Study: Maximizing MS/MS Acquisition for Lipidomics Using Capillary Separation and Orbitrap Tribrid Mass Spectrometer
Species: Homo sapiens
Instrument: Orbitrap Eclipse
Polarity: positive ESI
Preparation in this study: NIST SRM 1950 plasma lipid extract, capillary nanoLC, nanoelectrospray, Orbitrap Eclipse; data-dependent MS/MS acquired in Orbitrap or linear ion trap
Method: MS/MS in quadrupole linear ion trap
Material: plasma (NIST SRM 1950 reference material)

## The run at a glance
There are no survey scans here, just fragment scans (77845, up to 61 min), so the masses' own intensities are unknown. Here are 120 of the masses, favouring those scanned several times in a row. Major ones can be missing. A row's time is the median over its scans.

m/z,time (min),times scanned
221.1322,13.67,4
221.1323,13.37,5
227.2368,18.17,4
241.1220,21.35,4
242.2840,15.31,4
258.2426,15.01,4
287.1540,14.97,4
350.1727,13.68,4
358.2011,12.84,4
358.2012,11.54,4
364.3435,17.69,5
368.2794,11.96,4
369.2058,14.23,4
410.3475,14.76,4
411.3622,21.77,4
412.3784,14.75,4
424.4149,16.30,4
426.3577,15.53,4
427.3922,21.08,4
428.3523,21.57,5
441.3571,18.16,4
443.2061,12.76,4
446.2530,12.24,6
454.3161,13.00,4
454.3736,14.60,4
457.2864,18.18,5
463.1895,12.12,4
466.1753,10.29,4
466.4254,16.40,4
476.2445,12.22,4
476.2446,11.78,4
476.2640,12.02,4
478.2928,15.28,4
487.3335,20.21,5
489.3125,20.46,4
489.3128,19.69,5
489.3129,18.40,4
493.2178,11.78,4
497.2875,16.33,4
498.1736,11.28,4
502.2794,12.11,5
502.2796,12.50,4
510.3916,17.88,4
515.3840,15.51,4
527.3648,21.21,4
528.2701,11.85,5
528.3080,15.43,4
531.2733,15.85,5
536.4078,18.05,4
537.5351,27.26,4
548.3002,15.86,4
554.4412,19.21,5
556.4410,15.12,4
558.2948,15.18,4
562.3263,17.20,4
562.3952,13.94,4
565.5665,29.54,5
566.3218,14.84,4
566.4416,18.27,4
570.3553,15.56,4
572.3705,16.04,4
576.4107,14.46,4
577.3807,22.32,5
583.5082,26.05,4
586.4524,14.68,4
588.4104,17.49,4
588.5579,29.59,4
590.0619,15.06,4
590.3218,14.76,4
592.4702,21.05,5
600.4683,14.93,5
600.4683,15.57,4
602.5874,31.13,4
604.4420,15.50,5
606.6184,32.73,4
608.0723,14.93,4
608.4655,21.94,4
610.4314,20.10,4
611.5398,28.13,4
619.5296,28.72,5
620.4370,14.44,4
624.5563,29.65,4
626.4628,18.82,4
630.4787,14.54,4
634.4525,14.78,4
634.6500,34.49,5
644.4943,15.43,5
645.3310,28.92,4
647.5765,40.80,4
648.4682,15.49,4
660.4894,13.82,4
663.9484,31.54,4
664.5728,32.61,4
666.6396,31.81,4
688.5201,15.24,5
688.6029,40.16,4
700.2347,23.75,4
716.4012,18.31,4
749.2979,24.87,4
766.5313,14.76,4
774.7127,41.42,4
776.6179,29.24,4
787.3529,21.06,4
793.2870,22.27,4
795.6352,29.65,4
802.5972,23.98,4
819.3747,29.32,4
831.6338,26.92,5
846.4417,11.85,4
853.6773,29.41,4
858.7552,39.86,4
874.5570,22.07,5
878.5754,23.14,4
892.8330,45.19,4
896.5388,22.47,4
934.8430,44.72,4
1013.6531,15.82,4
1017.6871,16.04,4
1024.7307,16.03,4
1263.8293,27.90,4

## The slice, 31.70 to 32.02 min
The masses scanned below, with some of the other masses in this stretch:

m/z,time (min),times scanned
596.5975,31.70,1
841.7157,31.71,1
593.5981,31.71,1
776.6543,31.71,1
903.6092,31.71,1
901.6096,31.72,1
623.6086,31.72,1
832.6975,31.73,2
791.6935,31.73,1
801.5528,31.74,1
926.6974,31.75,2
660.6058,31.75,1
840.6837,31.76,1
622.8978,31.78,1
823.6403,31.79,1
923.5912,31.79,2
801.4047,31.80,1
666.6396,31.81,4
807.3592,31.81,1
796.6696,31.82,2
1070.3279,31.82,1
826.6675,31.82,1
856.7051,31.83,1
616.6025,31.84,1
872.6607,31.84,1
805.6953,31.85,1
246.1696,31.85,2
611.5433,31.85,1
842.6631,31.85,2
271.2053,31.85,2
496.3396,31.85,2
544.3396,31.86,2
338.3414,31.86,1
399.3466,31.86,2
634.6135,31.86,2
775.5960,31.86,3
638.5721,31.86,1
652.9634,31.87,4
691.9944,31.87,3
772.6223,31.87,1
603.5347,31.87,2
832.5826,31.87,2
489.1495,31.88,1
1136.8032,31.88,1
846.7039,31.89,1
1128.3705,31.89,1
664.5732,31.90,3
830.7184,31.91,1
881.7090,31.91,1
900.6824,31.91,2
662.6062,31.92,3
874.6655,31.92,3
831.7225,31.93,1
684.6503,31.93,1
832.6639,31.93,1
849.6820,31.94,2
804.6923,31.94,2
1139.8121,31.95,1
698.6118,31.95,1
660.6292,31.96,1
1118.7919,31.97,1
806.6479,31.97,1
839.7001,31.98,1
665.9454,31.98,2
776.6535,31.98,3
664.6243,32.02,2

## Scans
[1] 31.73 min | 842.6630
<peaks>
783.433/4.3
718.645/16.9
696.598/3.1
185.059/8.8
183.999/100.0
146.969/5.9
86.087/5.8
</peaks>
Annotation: Probably PC 40:2, C48H92NO8P, as [M+H]+. (p = 0.74).
Peak assignments: 183.999 = C3H7NO6P+ | 185.059 = C12H9O2+ | 718.645 = C42H89NO5P+

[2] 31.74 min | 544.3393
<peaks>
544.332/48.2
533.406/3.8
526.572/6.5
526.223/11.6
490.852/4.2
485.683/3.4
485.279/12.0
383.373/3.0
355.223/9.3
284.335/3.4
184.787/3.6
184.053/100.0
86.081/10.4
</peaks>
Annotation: Tentative composition C26H52NNaO7P+. This ion alone may not settle the call.

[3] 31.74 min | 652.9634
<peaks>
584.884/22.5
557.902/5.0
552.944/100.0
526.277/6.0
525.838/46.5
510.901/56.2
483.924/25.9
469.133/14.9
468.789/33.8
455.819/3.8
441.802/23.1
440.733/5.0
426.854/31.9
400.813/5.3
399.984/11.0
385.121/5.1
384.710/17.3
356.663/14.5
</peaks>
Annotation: Reads as inorganic or metal-containing ion. (p = 0.65)

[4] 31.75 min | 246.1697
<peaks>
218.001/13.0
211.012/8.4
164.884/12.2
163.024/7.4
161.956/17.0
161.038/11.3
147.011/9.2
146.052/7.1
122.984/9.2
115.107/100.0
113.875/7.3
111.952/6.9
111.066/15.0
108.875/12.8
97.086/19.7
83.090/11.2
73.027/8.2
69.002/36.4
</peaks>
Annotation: Tentative composition C12H24NO4+. Some main peaks are unassigned, so the spectrum may be mixed.

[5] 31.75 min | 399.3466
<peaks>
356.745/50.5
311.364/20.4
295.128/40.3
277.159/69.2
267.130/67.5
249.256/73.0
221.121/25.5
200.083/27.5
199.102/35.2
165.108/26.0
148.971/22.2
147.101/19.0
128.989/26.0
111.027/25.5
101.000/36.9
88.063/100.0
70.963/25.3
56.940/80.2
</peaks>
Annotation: Tentative composition C24H47O4+. Some main peaks are unassigned, so the spectrum may be mixed.

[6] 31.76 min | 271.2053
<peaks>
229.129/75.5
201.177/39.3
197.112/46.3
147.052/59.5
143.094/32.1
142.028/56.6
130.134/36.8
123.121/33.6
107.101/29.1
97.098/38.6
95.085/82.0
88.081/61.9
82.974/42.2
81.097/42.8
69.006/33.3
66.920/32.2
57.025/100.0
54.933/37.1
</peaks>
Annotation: Formula: undetermined. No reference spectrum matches.

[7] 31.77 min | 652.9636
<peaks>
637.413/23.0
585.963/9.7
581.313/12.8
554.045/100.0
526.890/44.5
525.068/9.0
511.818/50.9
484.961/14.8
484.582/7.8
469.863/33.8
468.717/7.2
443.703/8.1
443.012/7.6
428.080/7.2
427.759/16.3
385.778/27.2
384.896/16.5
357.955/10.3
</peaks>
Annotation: Reads as inorganic or metal-containing ion. (p = 0.65)

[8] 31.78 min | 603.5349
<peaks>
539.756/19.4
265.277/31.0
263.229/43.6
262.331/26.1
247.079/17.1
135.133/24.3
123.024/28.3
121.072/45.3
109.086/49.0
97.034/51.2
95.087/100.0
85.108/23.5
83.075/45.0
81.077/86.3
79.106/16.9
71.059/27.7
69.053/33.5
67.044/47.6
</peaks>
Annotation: Tentative composition C39H71O4+.

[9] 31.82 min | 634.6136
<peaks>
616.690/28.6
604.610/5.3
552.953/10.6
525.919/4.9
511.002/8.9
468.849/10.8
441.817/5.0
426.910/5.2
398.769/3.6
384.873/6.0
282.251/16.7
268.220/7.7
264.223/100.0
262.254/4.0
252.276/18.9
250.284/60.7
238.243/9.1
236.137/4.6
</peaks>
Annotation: Tentative composition C41H80NO3+. This scan alone may not settle the call. Some main peaks are unassigned, so the spectrum may be mixed.

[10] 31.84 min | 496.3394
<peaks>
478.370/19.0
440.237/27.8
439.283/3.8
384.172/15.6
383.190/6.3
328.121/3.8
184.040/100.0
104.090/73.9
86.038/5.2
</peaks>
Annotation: Tentative composition C24H51NO7P+. This scan alone may not settle the call.

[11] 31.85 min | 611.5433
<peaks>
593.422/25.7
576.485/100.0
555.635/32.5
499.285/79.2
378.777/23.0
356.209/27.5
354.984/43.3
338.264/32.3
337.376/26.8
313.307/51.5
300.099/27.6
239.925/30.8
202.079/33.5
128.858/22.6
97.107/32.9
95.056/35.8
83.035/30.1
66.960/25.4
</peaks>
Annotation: Tentative composition C37H72NO5+. What was isolated is the M+1 isotope of that ion.

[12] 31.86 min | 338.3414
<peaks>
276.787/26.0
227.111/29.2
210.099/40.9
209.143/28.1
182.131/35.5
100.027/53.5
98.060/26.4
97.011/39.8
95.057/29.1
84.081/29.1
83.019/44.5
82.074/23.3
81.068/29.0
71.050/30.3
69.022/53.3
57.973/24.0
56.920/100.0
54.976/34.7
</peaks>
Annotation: Formula: undetermined. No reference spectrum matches.

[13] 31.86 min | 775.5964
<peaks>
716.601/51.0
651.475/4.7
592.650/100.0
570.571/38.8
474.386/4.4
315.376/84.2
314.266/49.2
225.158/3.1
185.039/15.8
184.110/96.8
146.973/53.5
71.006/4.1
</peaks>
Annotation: Probably PC 34:2, C42H80NO8P, as [M+NH4]+. (p = 0.90).
Peak assignments: 184.110 = C6H19NO3P+

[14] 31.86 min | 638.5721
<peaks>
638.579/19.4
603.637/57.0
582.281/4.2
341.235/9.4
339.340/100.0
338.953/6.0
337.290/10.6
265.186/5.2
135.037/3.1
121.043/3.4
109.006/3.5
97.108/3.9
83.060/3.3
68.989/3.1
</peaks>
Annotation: Composition C39H76NO5+; not identified further. This scan alone may not settle the call. Some main peaks are unassigned, so the spectrum may be mixed.

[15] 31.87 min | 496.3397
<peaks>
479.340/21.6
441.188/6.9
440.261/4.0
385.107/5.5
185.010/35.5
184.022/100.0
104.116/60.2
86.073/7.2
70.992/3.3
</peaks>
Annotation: Tentative composition C24H51NO7P+. This scan alone may not settle the call. Some main peaks are unassigned, so the spectrum may be mixed.

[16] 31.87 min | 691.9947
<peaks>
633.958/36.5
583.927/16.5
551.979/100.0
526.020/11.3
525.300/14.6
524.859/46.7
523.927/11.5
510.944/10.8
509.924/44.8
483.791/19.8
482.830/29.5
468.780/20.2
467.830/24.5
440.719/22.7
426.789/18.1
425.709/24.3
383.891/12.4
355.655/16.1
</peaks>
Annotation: Reads as inorganic or metal-containing ion. (p = 0.65)

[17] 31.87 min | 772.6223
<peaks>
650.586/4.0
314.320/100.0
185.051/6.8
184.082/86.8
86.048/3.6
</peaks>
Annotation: Tentative composition C44H87NO7P+.

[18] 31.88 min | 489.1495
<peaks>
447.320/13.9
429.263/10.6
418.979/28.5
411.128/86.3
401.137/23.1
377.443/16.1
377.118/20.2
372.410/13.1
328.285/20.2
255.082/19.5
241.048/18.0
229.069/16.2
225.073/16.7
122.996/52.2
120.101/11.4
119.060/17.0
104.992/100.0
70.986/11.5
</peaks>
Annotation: Formula: undetermined. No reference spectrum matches.

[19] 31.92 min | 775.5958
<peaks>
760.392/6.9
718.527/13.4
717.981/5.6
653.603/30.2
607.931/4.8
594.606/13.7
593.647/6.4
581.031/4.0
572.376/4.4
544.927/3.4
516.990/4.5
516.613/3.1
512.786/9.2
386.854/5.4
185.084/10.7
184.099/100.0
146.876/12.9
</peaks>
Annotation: Probably PC 34:2, C42H80NO8P, as [M+NH4]+. (p = 0.90).
Peak assignments: 184.099 = C12H12N2+•

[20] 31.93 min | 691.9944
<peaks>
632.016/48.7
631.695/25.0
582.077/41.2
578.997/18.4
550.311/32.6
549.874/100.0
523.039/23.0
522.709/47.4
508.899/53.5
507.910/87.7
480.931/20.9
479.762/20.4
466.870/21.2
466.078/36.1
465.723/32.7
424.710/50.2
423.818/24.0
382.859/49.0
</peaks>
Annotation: Reads as inorganic or metal-containing ion. (p = 0.65)

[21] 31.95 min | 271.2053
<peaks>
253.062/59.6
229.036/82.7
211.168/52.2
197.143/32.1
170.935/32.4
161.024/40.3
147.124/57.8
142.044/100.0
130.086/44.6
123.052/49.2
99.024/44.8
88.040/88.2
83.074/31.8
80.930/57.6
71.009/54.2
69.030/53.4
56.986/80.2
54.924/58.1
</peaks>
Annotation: Formula: undetermined. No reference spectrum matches.

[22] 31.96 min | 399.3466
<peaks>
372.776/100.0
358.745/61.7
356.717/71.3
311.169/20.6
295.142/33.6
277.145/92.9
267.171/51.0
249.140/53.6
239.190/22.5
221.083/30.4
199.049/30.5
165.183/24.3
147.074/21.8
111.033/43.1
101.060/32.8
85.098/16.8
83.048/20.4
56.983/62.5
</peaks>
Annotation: Tentative composition C24H47O4+. Some main peaks are unassigned, so the spectrum may be mixed.

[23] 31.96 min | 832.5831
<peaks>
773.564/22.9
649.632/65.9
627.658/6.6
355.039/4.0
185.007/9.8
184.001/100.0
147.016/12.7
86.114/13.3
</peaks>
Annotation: Tentative composition C48H83NO8P+. This scan alone may not settle the call.

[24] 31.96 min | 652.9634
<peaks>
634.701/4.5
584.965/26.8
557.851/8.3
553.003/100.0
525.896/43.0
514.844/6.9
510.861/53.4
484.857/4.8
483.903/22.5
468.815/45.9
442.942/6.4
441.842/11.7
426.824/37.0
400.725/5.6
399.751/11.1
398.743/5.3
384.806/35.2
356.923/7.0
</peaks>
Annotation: Reads as inorganic or metal-containing ion. (p = 0.65)

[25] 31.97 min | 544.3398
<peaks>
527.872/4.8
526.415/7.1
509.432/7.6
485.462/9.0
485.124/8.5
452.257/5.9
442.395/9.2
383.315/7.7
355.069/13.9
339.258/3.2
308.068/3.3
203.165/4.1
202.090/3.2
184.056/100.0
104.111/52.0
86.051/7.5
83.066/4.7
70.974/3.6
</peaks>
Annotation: Tentative composition C28H51NO7P+.

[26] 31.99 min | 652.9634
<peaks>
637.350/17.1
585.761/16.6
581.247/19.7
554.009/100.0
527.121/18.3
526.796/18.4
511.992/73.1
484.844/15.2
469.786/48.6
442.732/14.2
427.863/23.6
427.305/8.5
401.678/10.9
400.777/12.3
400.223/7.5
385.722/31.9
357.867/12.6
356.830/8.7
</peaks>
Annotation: Reads as inorganic or metal-containing ion. (p = 0.65)

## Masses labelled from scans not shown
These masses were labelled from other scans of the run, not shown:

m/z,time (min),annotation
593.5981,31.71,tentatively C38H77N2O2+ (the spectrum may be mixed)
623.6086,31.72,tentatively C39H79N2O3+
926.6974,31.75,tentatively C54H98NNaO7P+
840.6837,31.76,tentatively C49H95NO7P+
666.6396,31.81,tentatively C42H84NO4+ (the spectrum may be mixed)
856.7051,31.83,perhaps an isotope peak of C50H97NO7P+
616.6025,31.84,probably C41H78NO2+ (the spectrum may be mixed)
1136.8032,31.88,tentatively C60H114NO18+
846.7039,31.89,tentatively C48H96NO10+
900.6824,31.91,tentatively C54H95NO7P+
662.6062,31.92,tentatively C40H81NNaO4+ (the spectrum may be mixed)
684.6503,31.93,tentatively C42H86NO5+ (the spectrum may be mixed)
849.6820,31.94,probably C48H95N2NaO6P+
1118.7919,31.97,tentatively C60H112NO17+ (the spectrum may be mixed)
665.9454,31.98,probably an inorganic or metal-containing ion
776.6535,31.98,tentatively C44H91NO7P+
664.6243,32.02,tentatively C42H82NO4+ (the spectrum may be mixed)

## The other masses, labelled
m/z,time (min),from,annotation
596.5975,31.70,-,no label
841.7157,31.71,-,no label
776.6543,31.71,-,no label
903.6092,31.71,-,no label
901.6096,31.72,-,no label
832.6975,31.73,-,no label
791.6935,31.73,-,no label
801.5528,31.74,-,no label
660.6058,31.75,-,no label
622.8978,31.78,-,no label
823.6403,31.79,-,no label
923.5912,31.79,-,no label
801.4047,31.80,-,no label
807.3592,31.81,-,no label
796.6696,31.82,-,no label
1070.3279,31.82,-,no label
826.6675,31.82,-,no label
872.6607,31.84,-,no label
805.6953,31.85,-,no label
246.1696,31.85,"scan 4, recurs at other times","tentatively C12H24NO4+ (the spectrum may be mixed) (perhaps background, or a peak's tail)"
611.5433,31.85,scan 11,perhaps an isotope peak of C37H72NO5+
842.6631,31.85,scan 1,"likely PC 40:2, C48H92NO8P [M+H]+"
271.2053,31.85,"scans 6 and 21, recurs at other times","no label (perhaps background, or a peak's tail)"
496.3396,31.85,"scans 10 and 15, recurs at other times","tentatively C24H51NO7P+ (perhaps background, or a peak's tail)"
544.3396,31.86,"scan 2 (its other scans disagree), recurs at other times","tentatively C26H52NNaO7P+ (perhaps background, or a peak's tail)"
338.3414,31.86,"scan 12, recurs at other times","no label (perhaps background, or a peak's tail)"
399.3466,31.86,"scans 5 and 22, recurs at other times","tentatively C24H47O4+ (the spectrum may be mixed) (perhaps background, or a peak's tail)"
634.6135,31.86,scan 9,tentatively C41H80NO3+ (the spectrum may be mixed)
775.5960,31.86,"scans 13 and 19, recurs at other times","likely PC 34:2, C42H80NO8P [M+NH4]+ (perhaps background, or a peak's tail)"
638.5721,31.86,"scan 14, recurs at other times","probably C39H76NO5+ (the spectrum may be mixed) (perhaps background, or a peak's tail)"
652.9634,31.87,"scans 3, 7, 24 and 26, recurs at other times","probably an inorganic or metal-containing ion (perhaps background, or a peak's tail)"
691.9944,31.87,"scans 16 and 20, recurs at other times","probably an inorganic or metal-containing ion (perhaps background, or a peak's tail)"
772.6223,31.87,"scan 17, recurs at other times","tentatively C44H87NO7P+ (perhaps background, or a peak's tail)"
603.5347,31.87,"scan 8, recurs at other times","tentatively C39H71O4+ (perhaps background, or a peak's tail)"
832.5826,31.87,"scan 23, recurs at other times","tentatively C48H83NO8P+ (perhaps background, or a peak's tail)"
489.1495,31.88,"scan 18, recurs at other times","no label (perhaps background, or a peak's tail)"
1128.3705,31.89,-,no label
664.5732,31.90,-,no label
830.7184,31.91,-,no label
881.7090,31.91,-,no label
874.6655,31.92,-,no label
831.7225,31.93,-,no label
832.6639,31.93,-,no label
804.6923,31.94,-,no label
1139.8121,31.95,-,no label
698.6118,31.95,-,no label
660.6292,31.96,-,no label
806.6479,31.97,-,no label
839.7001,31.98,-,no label